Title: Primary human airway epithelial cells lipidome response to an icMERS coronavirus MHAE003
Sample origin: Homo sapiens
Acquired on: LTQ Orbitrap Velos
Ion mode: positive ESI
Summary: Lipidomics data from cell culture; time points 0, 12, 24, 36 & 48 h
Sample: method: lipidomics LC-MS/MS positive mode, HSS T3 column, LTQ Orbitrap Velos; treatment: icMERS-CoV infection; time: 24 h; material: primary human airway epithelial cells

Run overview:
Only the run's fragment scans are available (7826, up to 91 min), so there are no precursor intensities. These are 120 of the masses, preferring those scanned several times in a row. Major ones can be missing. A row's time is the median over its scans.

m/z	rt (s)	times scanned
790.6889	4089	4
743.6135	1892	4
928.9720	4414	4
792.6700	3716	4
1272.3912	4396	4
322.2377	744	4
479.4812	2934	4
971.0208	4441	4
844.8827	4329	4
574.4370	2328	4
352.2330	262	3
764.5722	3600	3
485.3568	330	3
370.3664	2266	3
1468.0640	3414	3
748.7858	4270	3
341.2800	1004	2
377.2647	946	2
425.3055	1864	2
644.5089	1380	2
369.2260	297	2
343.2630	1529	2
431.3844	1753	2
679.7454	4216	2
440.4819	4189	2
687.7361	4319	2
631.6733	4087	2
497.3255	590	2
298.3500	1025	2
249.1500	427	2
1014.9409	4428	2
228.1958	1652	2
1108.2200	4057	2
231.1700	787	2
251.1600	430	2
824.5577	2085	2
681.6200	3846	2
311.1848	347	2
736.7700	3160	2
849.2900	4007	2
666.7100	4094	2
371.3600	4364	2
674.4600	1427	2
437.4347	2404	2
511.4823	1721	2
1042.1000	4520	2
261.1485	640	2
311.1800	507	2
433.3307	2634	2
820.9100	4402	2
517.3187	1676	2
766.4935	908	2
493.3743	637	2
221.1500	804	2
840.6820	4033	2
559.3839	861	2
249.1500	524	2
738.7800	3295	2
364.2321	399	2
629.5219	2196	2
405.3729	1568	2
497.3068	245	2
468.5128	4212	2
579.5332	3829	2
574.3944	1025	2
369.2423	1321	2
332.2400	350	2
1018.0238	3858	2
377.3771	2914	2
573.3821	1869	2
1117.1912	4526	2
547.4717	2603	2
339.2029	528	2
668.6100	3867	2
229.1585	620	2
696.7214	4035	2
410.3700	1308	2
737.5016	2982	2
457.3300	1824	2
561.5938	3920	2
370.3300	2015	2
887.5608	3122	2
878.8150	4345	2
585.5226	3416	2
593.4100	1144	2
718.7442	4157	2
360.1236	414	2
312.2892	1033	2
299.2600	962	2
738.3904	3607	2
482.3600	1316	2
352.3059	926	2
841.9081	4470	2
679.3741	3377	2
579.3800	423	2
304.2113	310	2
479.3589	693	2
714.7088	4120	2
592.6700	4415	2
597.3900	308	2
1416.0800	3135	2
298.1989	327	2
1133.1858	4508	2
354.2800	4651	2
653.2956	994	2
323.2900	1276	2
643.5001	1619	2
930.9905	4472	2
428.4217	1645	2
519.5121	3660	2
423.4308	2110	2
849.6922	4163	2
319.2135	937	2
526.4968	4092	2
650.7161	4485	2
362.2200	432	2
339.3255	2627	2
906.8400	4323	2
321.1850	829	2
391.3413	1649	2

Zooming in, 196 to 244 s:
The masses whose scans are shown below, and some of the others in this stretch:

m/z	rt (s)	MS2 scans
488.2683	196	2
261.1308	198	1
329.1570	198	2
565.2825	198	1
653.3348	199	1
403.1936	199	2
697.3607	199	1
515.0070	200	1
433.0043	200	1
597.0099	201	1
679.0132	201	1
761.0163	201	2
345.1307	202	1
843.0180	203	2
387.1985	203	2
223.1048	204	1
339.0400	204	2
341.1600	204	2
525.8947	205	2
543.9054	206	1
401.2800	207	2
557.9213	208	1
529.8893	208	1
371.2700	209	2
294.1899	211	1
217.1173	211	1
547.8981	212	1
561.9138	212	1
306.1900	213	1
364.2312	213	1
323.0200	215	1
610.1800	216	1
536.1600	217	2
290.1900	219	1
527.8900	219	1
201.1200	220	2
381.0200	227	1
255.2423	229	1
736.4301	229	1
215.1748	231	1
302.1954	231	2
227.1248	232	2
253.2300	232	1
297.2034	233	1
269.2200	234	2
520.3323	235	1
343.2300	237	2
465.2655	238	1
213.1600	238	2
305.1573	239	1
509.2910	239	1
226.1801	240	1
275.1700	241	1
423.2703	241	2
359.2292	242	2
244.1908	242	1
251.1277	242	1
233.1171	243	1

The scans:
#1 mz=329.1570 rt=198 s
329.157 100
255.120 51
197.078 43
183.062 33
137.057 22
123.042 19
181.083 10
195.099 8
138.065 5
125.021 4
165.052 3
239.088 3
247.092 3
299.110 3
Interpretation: C14H26NaO7+; most likely C14H26O7 as [M+Na]+. No structure assigned. A better scan would help confirm this. Estimated probability 0.76.
Fragment ions: 123.042 = C5H8NaO2+; 125.021 = C4H6NaO3+; 137.057 = C6H10NaO2+; 165.052 = C7H10NaO3+; 181.083 = C8H14NaO3+; 183.062 = C7H12NaO4+; 195.099 = C9H16NaO3+; 197.078 = C8H14NaO4+; 239.088 = C10H16NaO5+ loss of C4H10O2; 255.120 = C11H20NaO5+ loss of C3H6O2; 299.110 = C12H20NaO7+ loss of C2H6; 329.157 = C14H26NaO7+ precursor

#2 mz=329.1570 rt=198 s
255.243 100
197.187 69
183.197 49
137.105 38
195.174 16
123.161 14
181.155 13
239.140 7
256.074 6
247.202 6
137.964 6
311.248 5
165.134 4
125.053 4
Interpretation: Ion formula probably C14H26NaO7+. A better scan would help confirm this. Much of the strong signal is not assigned to this ion.

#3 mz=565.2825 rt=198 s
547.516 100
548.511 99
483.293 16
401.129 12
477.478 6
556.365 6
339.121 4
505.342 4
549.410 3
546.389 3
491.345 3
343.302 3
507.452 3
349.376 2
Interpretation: Ion formula probably C24H46NaO13+. This ion alone may not settle the call.

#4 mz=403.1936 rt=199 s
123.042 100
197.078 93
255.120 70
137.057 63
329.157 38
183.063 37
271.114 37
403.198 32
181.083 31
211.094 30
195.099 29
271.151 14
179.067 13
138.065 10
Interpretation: C17H32NaO9+; most likely C17H32O9 as [M+Na]+. No structure assigned. Estimated probability 0.77.
Fragment ions: 123.042 = C5H8NaO2+; 137.057 = C6H10NaO2+; 179.067 = C8H12NaO3+; 181.083 = C8H14NaO3+; 183.063 = C7H12NaO4+; 195.099 = C9H16NaO3+; 197.078 = C8H14NaO4+; 211.094 = C9H16NaO4+; 255.120 = C11H20NaO5+; 271.114 = C11H20NaO6+; 271.151 = C12H24NaO5+; 329.157 = C14H26NaO7+ loss of C3H6O2; 403.198 = C17H32NaO9+ precursor

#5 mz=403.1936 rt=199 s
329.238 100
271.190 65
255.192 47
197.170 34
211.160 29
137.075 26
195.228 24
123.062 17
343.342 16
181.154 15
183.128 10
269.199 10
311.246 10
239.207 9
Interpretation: Ion formula probably C17H32NaO9+. A better scan would help confirm this. Much of the strong signal is not assigned to this ion.

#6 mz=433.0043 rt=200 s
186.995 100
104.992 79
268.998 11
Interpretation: Probably not a sample metabolite as such: salt cluster ion, C10H15O10Na6+. Estimated probability 0.87.

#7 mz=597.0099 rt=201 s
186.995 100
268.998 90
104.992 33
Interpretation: Probably not a sample metabolite as such: salt cluster ion, C14H21O14Na8+. Estimated probability 0.94.

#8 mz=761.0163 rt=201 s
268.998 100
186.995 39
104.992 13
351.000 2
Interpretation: Probably not a sample metabolite as such: salt cluster ion, C18H27O18Na10+. Estimated probability 0.85.

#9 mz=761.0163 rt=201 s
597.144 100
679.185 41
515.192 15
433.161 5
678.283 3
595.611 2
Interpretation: Probably not a sample metabolite as such: salt cluster ion, C18H27O18Na10+. A better scan would help confirm this. Estimated probability 0.84.

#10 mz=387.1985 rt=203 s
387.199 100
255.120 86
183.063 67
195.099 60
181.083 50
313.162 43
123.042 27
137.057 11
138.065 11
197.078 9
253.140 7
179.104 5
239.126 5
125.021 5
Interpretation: C17H32NaO8+; most likely C17H32O8 as [M+Na]+. No structure assigned. Estimated probability 0.85.
Fragment ions: 123.042 = C5H8NaO2+; 125.021 = C4H6NaO3+; 137.057 = C6H10NaO2+; 179.104 = C9H16NaO2+; 181.083 = C8H14NaO3+; 183.063 = C7H12NaO4+; 195.099 = C9H16NaO3+; 197.078 = C8H14NaO4+; 239.126 = C11H20NaO4+; 253.140 = C12H22NaO4+; 255.120 = C11H20NaO5+; 313.162 = C14H26NaO6+ loss of C3H6O2; 387.199 = C17H32NaO8+ precursor

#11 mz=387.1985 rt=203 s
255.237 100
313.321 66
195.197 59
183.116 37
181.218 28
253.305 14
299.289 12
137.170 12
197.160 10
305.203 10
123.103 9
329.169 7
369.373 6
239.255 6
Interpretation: Ion formula probably C17H32NaO8+. A better scan would help confirm this. Much of the strong signal is not assigned to this ion.

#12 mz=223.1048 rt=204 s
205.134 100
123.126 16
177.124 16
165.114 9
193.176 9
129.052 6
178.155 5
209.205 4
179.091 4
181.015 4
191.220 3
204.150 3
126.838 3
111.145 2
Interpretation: Ion formula probably C9H16N2NaO3+. This ion alone may not settle the call. Much of the strong signal is not assigned to this ion.

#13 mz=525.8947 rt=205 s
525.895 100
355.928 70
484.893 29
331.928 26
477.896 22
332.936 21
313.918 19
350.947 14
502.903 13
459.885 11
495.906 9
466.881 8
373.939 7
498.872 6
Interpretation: Likely inorganic or metal-containing ion. Estimated probability 0.80.

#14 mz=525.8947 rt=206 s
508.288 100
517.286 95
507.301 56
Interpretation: Likely inorganic or metal-containing ion. A better scan would help confirm this. Estimated probability 0.78.

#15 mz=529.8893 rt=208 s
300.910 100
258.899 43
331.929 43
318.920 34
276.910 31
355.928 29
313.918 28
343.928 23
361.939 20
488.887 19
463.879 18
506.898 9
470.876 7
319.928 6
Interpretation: Likely inorganic or metal-containing ion. Estimated probability 0.80.

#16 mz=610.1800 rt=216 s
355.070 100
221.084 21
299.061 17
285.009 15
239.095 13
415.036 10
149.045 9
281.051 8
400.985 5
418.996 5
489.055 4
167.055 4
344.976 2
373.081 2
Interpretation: Likely siloxane background ion. Estimated probability 0.95.

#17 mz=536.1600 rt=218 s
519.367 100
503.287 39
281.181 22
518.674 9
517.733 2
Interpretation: Likely siloxane background ion. A better scan would help confirm this. Estimated probability 0.78.

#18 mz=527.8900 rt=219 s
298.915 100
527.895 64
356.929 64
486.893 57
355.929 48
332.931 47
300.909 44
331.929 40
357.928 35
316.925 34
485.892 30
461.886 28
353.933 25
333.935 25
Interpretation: Likely inorganic or metal-containing ion. Estimated probability 0.80.

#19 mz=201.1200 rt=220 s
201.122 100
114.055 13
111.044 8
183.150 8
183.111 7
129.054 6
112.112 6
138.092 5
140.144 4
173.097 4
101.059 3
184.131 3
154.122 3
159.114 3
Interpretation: By mass alone: 140.144 C9H18N+. No confident formula. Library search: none.

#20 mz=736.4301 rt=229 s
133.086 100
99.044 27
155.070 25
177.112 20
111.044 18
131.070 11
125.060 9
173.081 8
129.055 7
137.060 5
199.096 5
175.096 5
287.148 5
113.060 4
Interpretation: Ion formula probably C32H66NO17+. Estimated probability 0.57.
Fragment ions: 99.044 = C5H7O2+; 111.044 = C6H7O2+; 125.060 = C7H9O2+; 129.055 = C6H9O3+; 131.070 = C6H11O3+; 133.086 = C6H13O3+; 137.060 = C8H9O2+; 155.070 = C8H11O3+; 173.081 = C8H13O4+; 175.096 = C8H15O4+; 177.112 = C8H17O4+; 199.096 = C10H15O4+; 287.148 = C14H23O6+

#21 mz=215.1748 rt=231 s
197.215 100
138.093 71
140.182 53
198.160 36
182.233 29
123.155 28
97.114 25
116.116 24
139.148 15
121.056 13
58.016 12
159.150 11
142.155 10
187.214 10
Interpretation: Ion formula probably C11H23N2O2+. A better scan would help confirm this. Much of the strong signal is not assigned to this ion.

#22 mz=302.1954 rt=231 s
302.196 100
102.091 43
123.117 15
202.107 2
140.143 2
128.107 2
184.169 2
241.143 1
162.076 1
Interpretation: [M+H]+ of C15H27NO5; a weak lead is CC1(C)CC(OC(=O)CCC(=O)O)CC(C)(C)N1CCO or something close to it. Estimated probability 0.52.
Fragment ions: 102.091 = C5H12NO+; 123.117 = C9H15+; 128.107 = C7H14NO+; 140.143 = C9H18N+; 202.107 = C9H16NO4+; 302.196 = C15H28NO5+ precursor
Ranked candidates for C15H27NO5 [M+H]+: CC1(C)CC(OC(=O)CCC(=O)O)CC(C)(C)N1CCO 38%; CC1(C)CC(O)CC(C)(C)N1CCOC(=O)CCC(=O)O 5%; CCON1C(C)(C)CC(OC(=O)CCC(=O)O)CC1(C)C 4%; CC(O)N1C(C)(C)CC(OC(=O)CCC(=O)O)CC1(C)C 3%; other 50%

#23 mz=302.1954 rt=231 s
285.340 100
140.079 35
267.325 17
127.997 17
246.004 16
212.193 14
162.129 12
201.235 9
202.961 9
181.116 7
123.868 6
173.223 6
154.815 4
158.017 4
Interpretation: The ion is C15H28NO5+. A better scan would help confirm this.

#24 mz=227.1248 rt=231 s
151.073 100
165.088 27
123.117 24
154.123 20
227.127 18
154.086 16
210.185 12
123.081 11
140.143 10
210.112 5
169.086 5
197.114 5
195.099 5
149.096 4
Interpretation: No confident formula. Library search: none.

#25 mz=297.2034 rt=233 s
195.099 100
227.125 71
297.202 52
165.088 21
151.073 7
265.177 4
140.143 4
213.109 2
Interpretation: No confident formula. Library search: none.

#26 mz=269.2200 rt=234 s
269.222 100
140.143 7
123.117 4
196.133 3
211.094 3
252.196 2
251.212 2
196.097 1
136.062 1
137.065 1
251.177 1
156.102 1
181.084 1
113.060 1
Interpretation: C15H29N2O2+; most likely C15H28N2O2 as [M+H]+. No structure assigned. Estimated probability 0.75.
Fragment ions: 113.060 = C6H9O2+; 123.117 = C9H15+; 140.143 = C9H18N+; 156.102 = C8H14NO2+; 196.133 = C11H18NO2+ loss of C4H11N; 251.212 = C15H27N2O+ loss of H2O; 252.196 = C15H26NO2+ loss of NH3; 269.222 = C15H29N2O2+ precursor

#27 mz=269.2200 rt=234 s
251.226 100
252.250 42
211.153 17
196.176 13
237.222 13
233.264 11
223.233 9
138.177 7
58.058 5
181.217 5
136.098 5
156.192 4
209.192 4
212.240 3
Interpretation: Ion formula probably C15H29N2O2+. A better scan would help confirm this. Much of the strong signal is not assigned to this ion.

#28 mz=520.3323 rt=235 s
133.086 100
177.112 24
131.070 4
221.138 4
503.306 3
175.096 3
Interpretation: [M+NH4]+ of C22H46O12, probably undecaethylene glycol, OCCOCCOCCOCCOCCOCCOCCOCCOCCOCCOCCO. Estimated probability 0.87. Likely class: Organooxygen compounds.
Fragment ions: 131.070 = C6H11O3+; 133.086 = C6H13O3+; 177.112 = C8H17O4+
Ranked candidates for C22H46O12 [M+NH4]+: undecaethylene glycol, OCCOCCOCCOCCOCCOCCOCCOCCOCCOCCOCCO 87%; other 13%

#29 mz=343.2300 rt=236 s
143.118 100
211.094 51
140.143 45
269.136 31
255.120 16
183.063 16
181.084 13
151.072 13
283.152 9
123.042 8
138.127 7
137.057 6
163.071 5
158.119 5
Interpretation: By mass alone: 140.143 C9H18N+, 138.127 C9H16N+. No confident formula. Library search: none.

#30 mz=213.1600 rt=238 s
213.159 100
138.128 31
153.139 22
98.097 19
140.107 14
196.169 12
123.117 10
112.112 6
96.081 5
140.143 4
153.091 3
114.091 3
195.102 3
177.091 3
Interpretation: Ion formula probably C11H21N2O2+. Estimated probability 0.73.
Fragment ions: 96.081 = C6H10N+; 98.097 = C6H12N+; 112.112 = C7H14N+; 114.091 = C6H12NO+ loss of C5H9NO; 123.117 = C9H15+ loss of C2H6N2O2; 138.128 = C9H16N+ loss of C2H5NO2; 140.107 = C8H14NO+ loss of C3H7NO; 140.143 = C9H18N+ loss of C2H3NO2; 153.091 = C9H13O2+ loss of C2H8N2; 153.139 = C9H17N2+ loss of C2H4O2; 213.159 = C11H21N2O2+ precursor

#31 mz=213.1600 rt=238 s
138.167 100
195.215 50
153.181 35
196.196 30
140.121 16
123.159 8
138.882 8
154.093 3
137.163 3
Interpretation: Ion formula probably C11H21N2O2+. A better scan would help confirm this. Much of the strong signal is not assigned to this ion.

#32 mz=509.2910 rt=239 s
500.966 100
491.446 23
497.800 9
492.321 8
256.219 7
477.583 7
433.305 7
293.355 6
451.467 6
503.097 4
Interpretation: Ion formula probably C22H46NaO11+. This ion alone may not settle the call.

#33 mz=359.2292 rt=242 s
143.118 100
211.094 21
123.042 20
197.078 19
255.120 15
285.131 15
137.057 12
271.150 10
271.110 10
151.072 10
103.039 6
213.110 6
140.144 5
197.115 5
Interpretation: By mass alone: 140.144 C9H18N+, 103.039 C4H7O3+. No confident formula. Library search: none.

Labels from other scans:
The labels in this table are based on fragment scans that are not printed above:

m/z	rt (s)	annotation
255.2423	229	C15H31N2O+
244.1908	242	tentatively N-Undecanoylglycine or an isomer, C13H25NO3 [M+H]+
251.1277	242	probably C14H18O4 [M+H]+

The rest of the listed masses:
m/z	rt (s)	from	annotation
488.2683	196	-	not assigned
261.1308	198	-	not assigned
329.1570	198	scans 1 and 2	probably C14H26O7 [M+Na]+
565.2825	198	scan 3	tentatively C24H46NaO13+
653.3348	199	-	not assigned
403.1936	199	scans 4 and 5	probably C17H32O9 [M+Na]+
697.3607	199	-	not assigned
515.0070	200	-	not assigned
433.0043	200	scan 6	probably a salt cluster ion
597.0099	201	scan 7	probably a salt cluster ion
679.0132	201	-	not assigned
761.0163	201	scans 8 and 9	probably a salt cluster ion
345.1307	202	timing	probably [M+K]+ of the molecule that gives 329.1570 (C14H26O7)
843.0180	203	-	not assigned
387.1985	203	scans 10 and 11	probably C17H32O8 [M+Na]+
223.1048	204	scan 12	tentatively C9H16N2NaO3+ (the spectrum may be mixed)
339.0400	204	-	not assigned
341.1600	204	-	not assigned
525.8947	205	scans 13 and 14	probably an inorganic or metal-containing ion
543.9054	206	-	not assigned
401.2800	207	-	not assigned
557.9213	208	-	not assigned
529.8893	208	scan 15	probably an inorganic or metal-containing ion
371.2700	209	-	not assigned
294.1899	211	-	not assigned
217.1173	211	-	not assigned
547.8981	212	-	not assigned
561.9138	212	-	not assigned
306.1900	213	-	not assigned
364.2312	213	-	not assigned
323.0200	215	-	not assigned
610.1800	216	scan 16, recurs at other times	probably a siloxane background ion (perhaps background, or a peak's tail)
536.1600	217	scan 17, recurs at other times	probably a siloxane background ion (perhaps background, or a peak's tail)
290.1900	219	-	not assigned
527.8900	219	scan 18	probably an inorganic or metal-containing ion
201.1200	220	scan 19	not assigned
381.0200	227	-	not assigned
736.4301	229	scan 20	tentatively C32H66NO17+
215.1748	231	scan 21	tentatively C11H23N2O2+ (the spectrum may be mixed)
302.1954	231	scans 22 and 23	tentatively CC1(C)CC(OC(=O)CCC(=O)O)CC(C)(C)N1CCO or an isomer, C15H27NO5 [M+H]+, usually a lab contaminant
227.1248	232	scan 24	not assigned
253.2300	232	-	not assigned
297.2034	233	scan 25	not assigned
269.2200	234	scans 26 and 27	probably C15H28N2O2 [M+H]+
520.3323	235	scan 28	likely undecaethylene glycol, C22H46O12 [M+NH4]+, usually a lab contaminant
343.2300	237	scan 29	not assigned
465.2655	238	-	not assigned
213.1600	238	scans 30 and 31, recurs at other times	tentatively C11H21N2O2+ (perhaps background, or a peak's tail)
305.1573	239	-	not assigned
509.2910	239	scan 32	tentatively C22H46NaO11+
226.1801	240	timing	probably [M+H-H2O]+ of the molecule that gives 244.1908 (tentatively N-Undecanoylglycine or an isomer)
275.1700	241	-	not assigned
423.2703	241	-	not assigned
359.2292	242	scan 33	not assigned
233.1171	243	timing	probably [M+H-H2O]+ of the molecule that gives 251.1277 (C14H18O4)

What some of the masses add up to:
- At 198 s, 2 masses probably come from one molecule, C14H26O7: 329.1570 [M+Na]+ and 345.1307 [M+K]+.
- At 242 s, 2 masses probably come from one molecule, tentatively N-Undecanoylglycine or an isomer (C13H25NO3): 244.1908 [M+H]+ and 226.1801 [M+H-H2O]+.
- At 242 s, 2 masses probably come from one molecule, C14H18O4: 251.1277 [M+H]+ and 233.1171 [M+H-H2O]+.